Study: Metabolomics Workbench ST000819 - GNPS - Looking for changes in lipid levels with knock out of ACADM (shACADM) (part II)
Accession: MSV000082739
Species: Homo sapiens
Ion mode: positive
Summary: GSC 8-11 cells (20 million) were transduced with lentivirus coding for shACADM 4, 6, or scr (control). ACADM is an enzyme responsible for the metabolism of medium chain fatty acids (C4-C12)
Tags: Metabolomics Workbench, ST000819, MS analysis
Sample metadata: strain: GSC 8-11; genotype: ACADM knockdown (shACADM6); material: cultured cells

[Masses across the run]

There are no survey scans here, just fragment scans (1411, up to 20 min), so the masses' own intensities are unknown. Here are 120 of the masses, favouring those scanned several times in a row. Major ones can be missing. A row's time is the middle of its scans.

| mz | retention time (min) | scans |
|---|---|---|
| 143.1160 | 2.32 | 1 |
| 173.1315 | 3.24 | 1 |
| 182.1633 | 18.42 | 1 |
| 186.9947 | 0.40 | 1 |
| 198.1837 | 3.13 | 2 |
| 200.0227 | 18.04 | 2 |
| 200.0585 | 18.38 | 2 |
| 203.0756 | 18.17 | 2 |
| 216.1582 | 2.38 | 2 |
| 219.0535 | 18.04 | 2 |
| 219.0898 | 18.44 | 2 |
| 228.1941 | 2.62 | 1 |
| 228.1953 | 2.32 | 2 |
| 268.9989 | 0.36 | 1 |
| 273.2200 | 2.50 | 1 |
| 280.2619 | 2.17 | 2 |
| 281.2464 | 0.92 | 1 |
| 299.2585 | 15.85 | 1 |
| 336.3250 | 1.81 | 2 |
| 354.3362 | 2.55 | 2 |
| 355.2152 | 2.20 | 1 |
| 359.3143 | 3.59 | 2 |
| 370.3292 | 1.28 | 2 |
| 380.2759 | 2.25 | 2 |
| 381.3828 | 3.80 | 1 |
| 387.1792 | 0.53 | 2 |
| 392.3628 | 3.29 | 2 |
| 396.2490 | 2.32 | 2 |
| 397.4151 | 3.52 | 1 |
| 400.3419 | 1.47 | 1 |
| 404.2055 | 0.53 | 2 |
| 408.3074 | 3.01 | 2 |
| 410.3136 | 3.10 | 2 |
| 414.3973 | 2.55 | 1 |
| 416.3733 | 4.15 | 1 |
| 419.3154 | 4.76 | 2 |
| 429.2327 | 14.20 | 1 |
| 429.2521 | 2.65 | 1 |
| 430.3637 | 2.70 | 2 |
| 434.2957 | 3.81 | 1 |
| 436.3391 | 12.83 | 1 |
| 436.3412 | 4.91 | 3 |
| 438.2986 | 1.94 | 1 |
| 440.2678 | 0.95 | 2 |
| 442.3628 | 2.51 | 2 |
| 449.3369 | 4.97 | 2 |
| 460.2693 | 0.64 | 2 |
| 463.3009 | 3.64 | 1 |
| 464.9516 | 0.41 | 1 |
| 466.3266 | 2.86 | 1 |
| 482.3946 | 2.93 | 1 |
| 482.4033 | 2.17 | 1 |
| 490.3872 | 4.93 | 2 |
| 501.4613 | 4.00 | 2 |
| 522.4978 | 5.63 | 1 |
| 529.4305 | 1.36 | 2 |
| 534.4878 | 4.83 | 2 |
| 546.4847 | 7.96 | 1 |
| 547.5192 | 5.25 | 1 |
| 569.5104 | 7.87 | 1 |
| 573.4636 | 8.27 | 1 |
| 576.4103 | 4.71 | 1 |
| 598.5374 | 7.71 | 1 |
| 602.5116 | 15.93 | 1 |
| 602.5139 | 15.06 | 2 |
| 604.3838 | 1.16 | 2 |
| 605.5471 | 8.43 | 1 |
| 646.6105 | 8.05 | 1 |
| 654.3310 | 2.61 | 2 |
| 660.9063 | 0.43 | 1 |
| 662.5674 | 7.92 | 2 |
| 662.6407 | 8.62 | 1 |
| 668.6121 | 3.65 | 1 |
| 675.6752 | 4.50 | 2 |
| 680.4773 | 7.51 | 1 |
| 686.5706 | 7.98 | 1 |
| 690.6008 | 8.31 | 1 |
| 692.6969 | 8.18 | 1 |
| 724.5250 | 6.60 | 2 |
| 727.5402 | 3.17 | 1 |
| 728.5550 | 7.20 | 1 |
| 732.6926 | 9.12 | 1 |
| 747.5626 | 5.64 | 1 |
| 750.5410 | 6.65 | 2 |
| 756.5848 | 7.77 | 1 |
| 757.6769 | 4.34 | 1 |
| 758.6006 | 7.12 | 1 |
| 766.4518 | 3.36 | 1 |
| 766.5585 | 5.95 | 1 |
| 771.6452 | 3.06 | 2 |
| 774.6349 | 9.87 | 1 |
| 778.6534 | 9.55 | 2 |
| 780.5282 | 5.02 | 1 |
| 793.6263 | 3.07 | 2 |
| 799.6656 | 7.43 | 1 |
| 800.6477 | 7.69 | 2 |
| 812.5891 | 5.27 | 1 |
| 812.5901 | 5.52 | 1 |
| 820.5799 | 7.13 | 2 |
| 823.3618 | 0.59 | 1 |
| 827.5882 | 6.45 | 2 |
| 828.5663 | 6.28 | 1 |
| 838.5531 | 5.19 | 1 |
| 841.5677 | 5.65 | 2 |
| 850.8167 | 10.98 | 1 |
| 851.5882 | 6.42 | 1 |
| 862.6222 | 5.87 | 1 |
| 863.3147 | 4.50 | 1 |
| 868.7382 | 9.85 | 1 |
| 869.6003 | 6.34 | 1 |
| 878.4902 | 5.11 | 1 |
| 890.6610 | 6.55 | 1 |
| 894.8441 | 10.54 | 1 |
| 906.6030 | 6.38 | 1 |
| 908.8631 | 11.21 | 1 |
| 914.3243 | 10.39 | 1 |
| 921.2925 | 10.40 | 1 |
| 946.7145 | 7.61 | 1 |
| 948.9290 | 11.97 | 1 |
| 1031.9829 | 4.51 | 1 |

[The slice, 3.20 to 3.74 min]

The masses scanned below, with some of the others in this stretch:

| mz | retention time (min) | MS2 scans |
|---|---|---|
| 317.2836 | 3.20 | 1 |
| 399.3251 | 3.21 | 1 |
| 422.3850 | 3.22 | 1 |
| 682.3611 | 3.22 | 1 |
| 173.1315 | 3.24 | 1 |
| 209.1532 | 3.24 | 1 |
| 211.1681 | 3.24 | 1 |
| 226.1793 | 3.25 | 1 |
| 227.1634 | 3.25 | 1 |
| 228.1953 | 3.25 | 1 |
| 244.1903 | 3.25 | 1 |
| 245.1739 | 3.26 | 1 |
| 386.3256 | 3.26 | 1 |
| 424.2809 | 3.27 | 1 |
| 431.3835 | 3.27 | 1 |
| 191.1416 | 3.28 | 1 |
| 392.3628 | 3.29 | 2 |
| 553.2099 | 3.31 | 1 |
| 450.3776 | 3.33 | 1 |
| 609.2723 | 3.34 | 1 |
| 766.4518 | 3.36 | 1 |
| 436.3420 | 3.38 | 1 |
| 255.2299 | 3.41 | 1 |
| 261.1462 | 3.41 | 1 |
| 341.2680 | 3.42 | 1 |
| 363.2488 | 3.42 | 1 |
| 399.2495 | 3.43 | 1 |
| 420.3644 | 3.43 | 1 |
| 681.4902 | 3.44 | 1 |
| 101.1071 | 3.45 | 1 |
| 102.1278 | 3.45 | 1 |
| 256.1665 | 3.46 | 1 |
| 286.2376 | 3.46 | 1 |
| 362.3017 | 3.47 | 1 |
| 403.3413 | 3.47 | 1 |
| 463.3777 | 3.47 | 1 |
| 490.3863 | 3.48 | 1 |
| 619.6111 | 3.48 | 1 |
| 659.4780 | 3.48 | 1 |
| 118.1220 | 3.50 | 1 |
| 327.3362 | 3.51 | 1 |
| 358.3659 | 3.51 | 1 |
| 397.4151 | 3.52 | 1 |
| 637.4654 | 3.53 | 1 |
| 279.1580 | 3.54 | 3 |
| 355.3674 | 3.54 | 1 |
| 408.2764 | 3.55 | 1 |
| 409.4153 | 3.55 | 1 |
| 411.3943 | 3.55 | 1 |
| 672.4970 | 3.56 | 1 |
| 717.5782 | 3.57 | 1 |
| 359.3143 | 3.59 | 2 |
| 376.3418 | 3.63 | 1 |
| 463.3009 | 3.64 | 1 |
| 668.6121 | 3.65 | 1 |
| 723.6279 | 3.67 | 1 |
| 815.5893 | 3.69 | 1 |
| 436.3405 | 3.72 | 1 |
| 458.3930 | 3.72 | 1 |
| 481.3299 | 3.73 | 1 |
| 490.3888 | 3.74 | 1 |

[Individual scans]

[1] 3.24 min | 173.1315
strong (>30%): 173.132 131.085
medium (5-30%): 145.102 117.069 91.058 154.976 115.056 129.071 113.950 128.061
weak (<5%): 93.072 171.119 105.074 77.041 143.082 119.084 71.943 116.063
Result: Ion formula probably C13H17+. This scan alone may not settle the call. (p = 0.85)

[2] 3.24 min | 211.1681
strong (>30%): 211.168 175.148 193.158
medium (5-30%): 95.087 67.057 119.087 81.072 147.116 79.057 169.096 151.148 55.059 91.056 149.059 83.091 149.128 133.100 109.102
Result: The ion is C13H23O2+. This ion alone may not settle the call.

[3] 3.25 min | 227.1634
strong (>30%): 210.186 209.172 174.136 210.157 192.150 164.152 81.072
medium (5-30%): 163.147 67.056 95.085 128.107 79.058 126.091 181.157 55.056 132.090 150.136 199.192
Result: The ion is C13H23O3+. This ion alone may not settle the call.

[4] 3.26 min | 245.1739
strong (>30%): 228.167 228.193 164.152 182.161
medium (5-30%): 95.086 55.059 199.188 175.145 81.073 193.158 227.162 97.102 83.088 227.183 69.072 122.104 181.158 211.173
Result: C13H25O4+; most likely C13H24O4 as [M+H]+. No structure assigned. Some main peaks are unassigned, so the spectrum may be mixed.

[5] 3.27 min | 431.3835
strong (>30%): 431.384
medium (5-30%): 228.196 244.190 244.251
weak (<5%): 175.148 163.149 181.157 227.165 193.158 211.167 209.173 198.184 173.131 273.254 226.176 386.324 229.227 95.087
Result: Ranked ion formulas (unconfirmed): C24H51N2O4+ 0.17. Precursor loses C2H7N to 386.324. By mass alone: 163.149 C12H19+.

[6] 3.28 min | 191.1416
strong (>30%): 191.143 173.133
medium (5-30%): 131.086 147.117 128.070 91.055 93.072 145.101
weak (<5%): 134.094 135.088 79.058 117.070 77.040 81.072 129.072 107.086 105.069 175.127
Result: The ion is C13H19O+. (p = 1.00)

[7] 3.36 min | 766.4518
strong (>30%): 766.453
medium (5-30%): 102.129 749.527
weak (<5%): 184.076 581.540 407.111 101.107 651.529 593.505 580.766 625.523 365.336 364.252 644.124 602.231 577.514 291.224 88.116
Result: By mass alone: 102.129 C6H16N+, 101.107 C5H13N2+.

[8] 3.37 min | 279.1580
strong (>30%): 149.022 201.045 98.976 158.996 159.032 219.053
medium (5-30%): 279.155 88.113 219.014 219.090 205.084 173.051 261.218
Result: Probably not a sample metabolite as such: calcium adduct ion, CaC10H27N2O4+. (p = 0.73)

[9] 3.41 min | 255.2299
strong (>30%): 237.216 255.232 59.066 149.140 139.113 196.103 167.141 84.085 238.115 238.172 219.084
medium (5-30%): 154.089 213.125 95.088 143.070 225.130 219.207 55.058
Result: No confident match or formula.

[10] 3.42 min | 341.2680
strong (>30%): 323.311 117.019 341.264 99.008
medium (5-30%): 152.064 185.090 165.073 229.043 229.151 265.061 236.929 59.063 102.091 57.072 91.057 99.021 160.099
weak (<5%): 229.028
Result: Ion formula probably C20H37O4+. This scan alone may not settle the call.

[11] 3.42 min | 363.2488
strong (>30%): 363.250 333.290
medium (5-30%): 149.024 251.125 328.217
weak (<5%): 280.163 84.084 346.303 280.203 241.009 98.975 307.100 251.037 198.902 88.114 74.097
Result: Ion formula probably C20H36NaO4+. This ion alone may not settle the call.

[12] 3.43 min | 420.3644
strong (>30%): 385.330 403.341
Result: C23H50NO5+; most likely C23H46O5 as [M+NH4]+. No structure assigned. (p = 0.95).
Ranked candidates for C23H46O5 [M+NH4]+: [3-hydroxy-2,2-bis(hydroxymethyl)propyl] octadecanoate, CCCCCCCCCCCCCCCCCC(=O)OCC(CO)(CO)CO (0.07) | CC(C)CCCCCCCCCCCCCCC(=O)OCC(CO)(CO)CO (0.05) | none of these (0.88)

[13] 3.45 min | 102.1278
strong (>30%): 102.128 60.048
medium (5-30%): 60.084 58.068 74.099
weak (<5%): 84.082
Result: Ion formula probably C6H16N+.

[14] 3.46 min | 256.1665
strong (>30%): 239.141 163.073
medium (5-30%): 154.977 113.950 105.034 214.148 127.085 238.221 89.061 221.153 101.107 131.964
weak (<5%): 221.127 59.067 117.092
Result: Precursor loses NH3 to 239.141. By mass alone: 101.107 C5H13N2+, 89.061 C4H9O2+.

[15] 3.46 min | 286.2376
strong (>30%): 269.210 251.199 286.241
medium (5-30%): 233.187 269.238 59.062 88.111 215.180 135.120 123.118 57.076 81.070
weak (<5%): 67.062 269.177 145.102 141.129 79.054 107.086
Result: Ranked ion formulas (unconfirmed): C16H32NO3+ 0.92. The first would be C16H31NO3 as [M+H]+. Assuming C16H32NO3+: fragments: 269.210 C16H29O3+, 251.199 C16H27O2+. Precursor loses NH3 to 269.210.

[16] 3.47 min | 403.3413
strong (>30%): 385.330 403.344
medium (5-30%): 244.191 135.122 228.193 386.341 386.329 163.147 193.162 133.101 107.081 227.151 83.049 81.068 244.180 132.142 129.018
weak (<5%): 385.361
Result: The ion is C23H47O5+. This ion alone may not settle the call. (p = 0.91)

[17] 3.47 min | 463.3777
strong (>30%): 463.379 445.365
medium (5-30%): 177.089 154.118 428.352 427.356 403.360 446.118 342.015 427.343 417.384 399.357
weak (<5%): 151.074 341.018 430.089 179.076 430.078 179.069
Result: C29H51O4+; most likely C29H50O4 as [M+H]+. No structure assigned. (p = 0.77).
Ranked candidates for C29H50O4 [M+H]+: Alpha-Tocospiro A, CC(=O)C1(O)C(C)=C(C)C(=O)C12CCC(C)(CCCC(C)CCCC(C)CCCC(C)C)O2 (0.23) | CC(=O)C12OC(C)(CCCC(C)CCCC(C)CCCC(C)C)CCC1(O)C(=O)C(C)=C2C (0.05) | CC1=C2CCC(C)(CCCC(C)CCCC(C)CCCC(C)C)OC23OC3(C)C(C)(O)C1=O (0.04) | none of these (0.68)

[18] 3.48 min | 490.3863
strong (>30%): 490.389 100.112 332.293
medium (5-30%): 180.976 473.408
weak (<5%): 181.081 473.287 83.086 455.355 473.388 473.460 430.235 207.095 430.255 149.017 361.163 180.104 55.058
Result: Ion formula probably C30H52NO4+. This scan alone may not settle the call. (p = 0.58)

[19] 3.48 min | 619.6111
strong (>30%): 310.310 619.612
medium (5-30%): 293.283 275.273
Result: Peaks explained: 310.310 C20H40NO+, 293.283 C20H37O+, 275.273 C20H35+. The ion is C40H79N2O2+. (p = 0.95)

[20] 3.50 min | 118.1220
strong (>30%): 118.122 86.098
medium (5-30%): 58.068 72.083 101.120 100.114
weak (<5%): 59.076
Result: Ion formula probably C6H16NO+. The call may need more than this one scan.

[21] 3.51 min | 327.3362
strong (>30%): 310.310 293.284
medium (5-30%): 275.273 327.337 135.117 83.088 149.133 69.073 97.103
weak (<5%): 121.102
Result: C20H43N2O+; most likely C20H42N2O as [M+H]+. No structure assigned. (p = 0.86)

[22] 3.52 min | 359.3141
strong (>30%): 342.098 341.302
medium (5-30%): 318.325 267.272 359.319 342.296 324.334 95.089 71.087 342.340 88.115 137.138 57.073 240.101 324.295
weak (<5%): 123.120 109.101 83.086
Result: The ion is C21H43O4+. This scan alone may not settle the call.

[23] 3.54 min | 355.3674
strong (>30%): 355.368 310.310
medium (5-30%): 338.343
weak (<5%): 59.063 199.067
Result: The ion is C22H47N2O+. (p = 0.99)

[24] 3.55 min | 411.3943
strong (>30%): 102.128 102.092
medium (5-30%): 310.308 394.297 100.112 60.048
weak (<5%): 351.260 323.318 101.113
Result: Ranked ion formulas (unconfirmed): C25H51N2O2+ 0.65. The first would be C25H50N2O2 as [M+H]+. By mass alone: 102.128 C6H16N+, 100.112 C6H14N+.

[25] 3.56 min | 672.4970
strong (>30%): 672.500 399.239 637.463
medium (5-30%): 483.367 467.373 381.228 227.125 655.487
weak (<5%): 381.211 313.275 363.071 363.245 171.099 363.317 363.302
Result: Ion formula probably C37H70NO9+.

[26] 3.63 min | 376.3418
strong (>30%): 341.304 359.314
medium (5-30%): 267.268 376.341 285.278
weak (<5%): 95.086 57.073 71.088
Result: Fragment formulas: 359.314 C21H43O4+, 341.304 C21H41O3+. C21H46NO4+; most likely C21H42O4 as [M+NH4]+. No structure assigned. (p = 1.00) Likely class: Glycerolipids.

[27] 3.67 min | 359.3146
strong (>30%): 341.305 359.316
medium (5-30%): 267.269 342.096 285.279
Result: Appears at about the same time as scan 26, and together they fit one molecule, C21H42O4, as [M+NH4]+ there and [M+H]+ here. That would make the ion C21H43O4+.

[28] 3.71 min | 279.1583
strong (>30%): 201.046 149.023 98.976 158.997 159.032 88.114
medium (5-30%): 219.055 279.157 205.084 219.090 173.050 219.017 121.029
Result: Probably not a sample metabolite as such: calcium adduct ion, CaC10H27N2O4+. (p = 0.73)

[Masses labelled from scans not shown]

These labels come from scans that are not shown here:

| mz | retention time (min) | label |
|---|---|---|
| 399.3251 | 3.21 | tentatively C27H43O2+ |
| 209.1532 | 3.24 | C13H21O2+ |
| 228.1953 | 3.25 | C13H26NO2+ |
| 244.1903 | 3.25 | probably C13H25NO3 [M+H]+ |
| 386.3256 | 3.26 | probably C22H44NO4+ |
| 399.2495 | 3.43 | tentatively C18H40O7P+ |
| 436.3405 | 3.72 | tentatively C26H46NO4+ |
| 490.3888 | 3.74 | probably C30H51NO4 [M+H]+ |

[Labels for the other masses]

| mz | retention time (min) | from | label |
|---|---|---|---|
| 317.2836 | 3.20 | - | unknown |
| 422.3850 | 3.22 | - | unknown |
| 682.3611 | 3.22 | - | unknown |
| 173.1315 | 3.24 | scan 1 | tentatively C13H17+ |
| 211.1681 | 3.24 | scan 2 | probably C13H23O2+ |
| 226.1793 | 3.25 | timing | probably [M+H-H2O]+ of the molecule that gives 244.1903 (C13H25NO3) |
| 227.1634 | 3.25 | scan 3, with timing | probably [M+H-H2O]+ of the molecule that gives 245.1739 (C13H24O4) |
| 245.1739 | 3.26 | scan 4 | probably C13H24O4 [M+H]+ (the spectrum may be mixed) |
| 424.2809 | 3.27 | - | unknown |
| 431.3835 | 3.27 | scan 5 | unknown |
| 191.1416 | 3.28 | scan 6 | C13H19O+ |
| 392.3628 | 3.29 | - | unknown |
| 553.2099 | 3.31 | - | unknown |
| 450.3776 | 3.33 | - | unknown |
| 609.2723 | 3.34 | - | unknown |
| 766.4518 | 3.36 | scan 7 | unknown |
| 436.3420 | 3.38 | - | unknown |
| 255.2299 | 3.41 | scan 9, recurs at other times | unknown (perhaps background, or a peak's tail) |
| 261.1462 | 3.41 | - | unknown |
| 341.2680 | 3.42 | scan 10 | tentatively C20H37O4+ |
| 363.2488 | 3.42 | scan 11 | tentatively C20H36NaO4+ |
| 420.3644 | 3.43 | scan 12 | probably C23H46O5 [M+NH4]+ |
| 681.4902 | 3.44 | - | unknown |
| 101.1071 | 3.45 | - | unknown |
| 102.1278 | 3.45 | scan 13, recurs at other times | tentatively C6H16N+ (perhaps background, or a peak's tail) |
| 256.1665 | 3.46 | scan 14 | unknown |
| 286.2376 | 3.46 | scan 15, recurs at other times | unknown (perhaps background, or a peak's tail) |
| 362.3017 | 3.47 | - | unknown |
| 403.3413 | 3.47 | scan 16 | probably C23H47O5+ |
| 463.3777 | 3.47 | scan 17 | probably C29H50O4 [M+H]+ |
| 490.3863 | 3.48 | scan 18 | tentatively C30H52NO4+ |
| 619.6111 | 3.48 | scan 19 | C40H79N2O2+ |
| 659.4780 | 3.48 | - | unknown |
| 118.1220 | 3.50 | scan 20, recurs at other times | tentatively C6H16NO+ (perhaps background, or a peak's tail) |
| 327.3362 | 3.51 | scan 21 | probably C20H42N2O [M+H]+ |
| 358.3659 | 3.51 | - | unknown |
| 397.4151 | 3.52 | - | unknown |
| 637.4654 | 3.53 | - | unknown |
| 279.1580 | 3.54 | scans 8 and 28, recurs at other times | probably a calcium adduct ion (perhaps background, or a peak's tail) |
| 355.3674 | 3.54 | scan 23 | C22H47N2O+ |
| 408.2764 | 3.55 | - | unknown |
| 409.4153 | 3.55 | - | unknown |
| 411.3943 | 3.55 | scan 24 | unknown |
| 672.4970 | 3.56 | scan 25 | tentatively C37H70NO9+ |
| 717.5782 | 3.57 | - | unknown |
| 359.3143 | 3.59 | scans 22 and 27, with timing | probably [M+H]+ of the molecule that gives 376.3418 (C21H42O4) |
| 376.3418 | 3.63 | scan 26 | probably C21H42O4 [M+NH4]+ |
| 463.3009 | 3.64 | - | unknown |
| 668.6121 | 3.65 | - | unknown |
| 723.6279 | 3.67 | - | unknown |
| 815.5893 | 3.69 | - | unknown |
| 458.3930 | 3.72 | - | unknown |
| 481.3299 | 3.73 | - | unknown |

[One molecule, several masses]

- At 3.25 min, 2 masses probably come from one molecule, C13H25NO3: 244.1903 [M+H]+ and 226.1793 [M+H-H2O]+.
- At 3.26 min, 2 masses probably come from one molecule, C13H24O4: 245.1739 [M+H]+ and 227.1634 [M+H-H2O]+.
- At 3.63 min, 2 masses probably come from one molecule, C21H42O4: 376.3418 [M+NH4]+ and 359.3143 [M+H]+.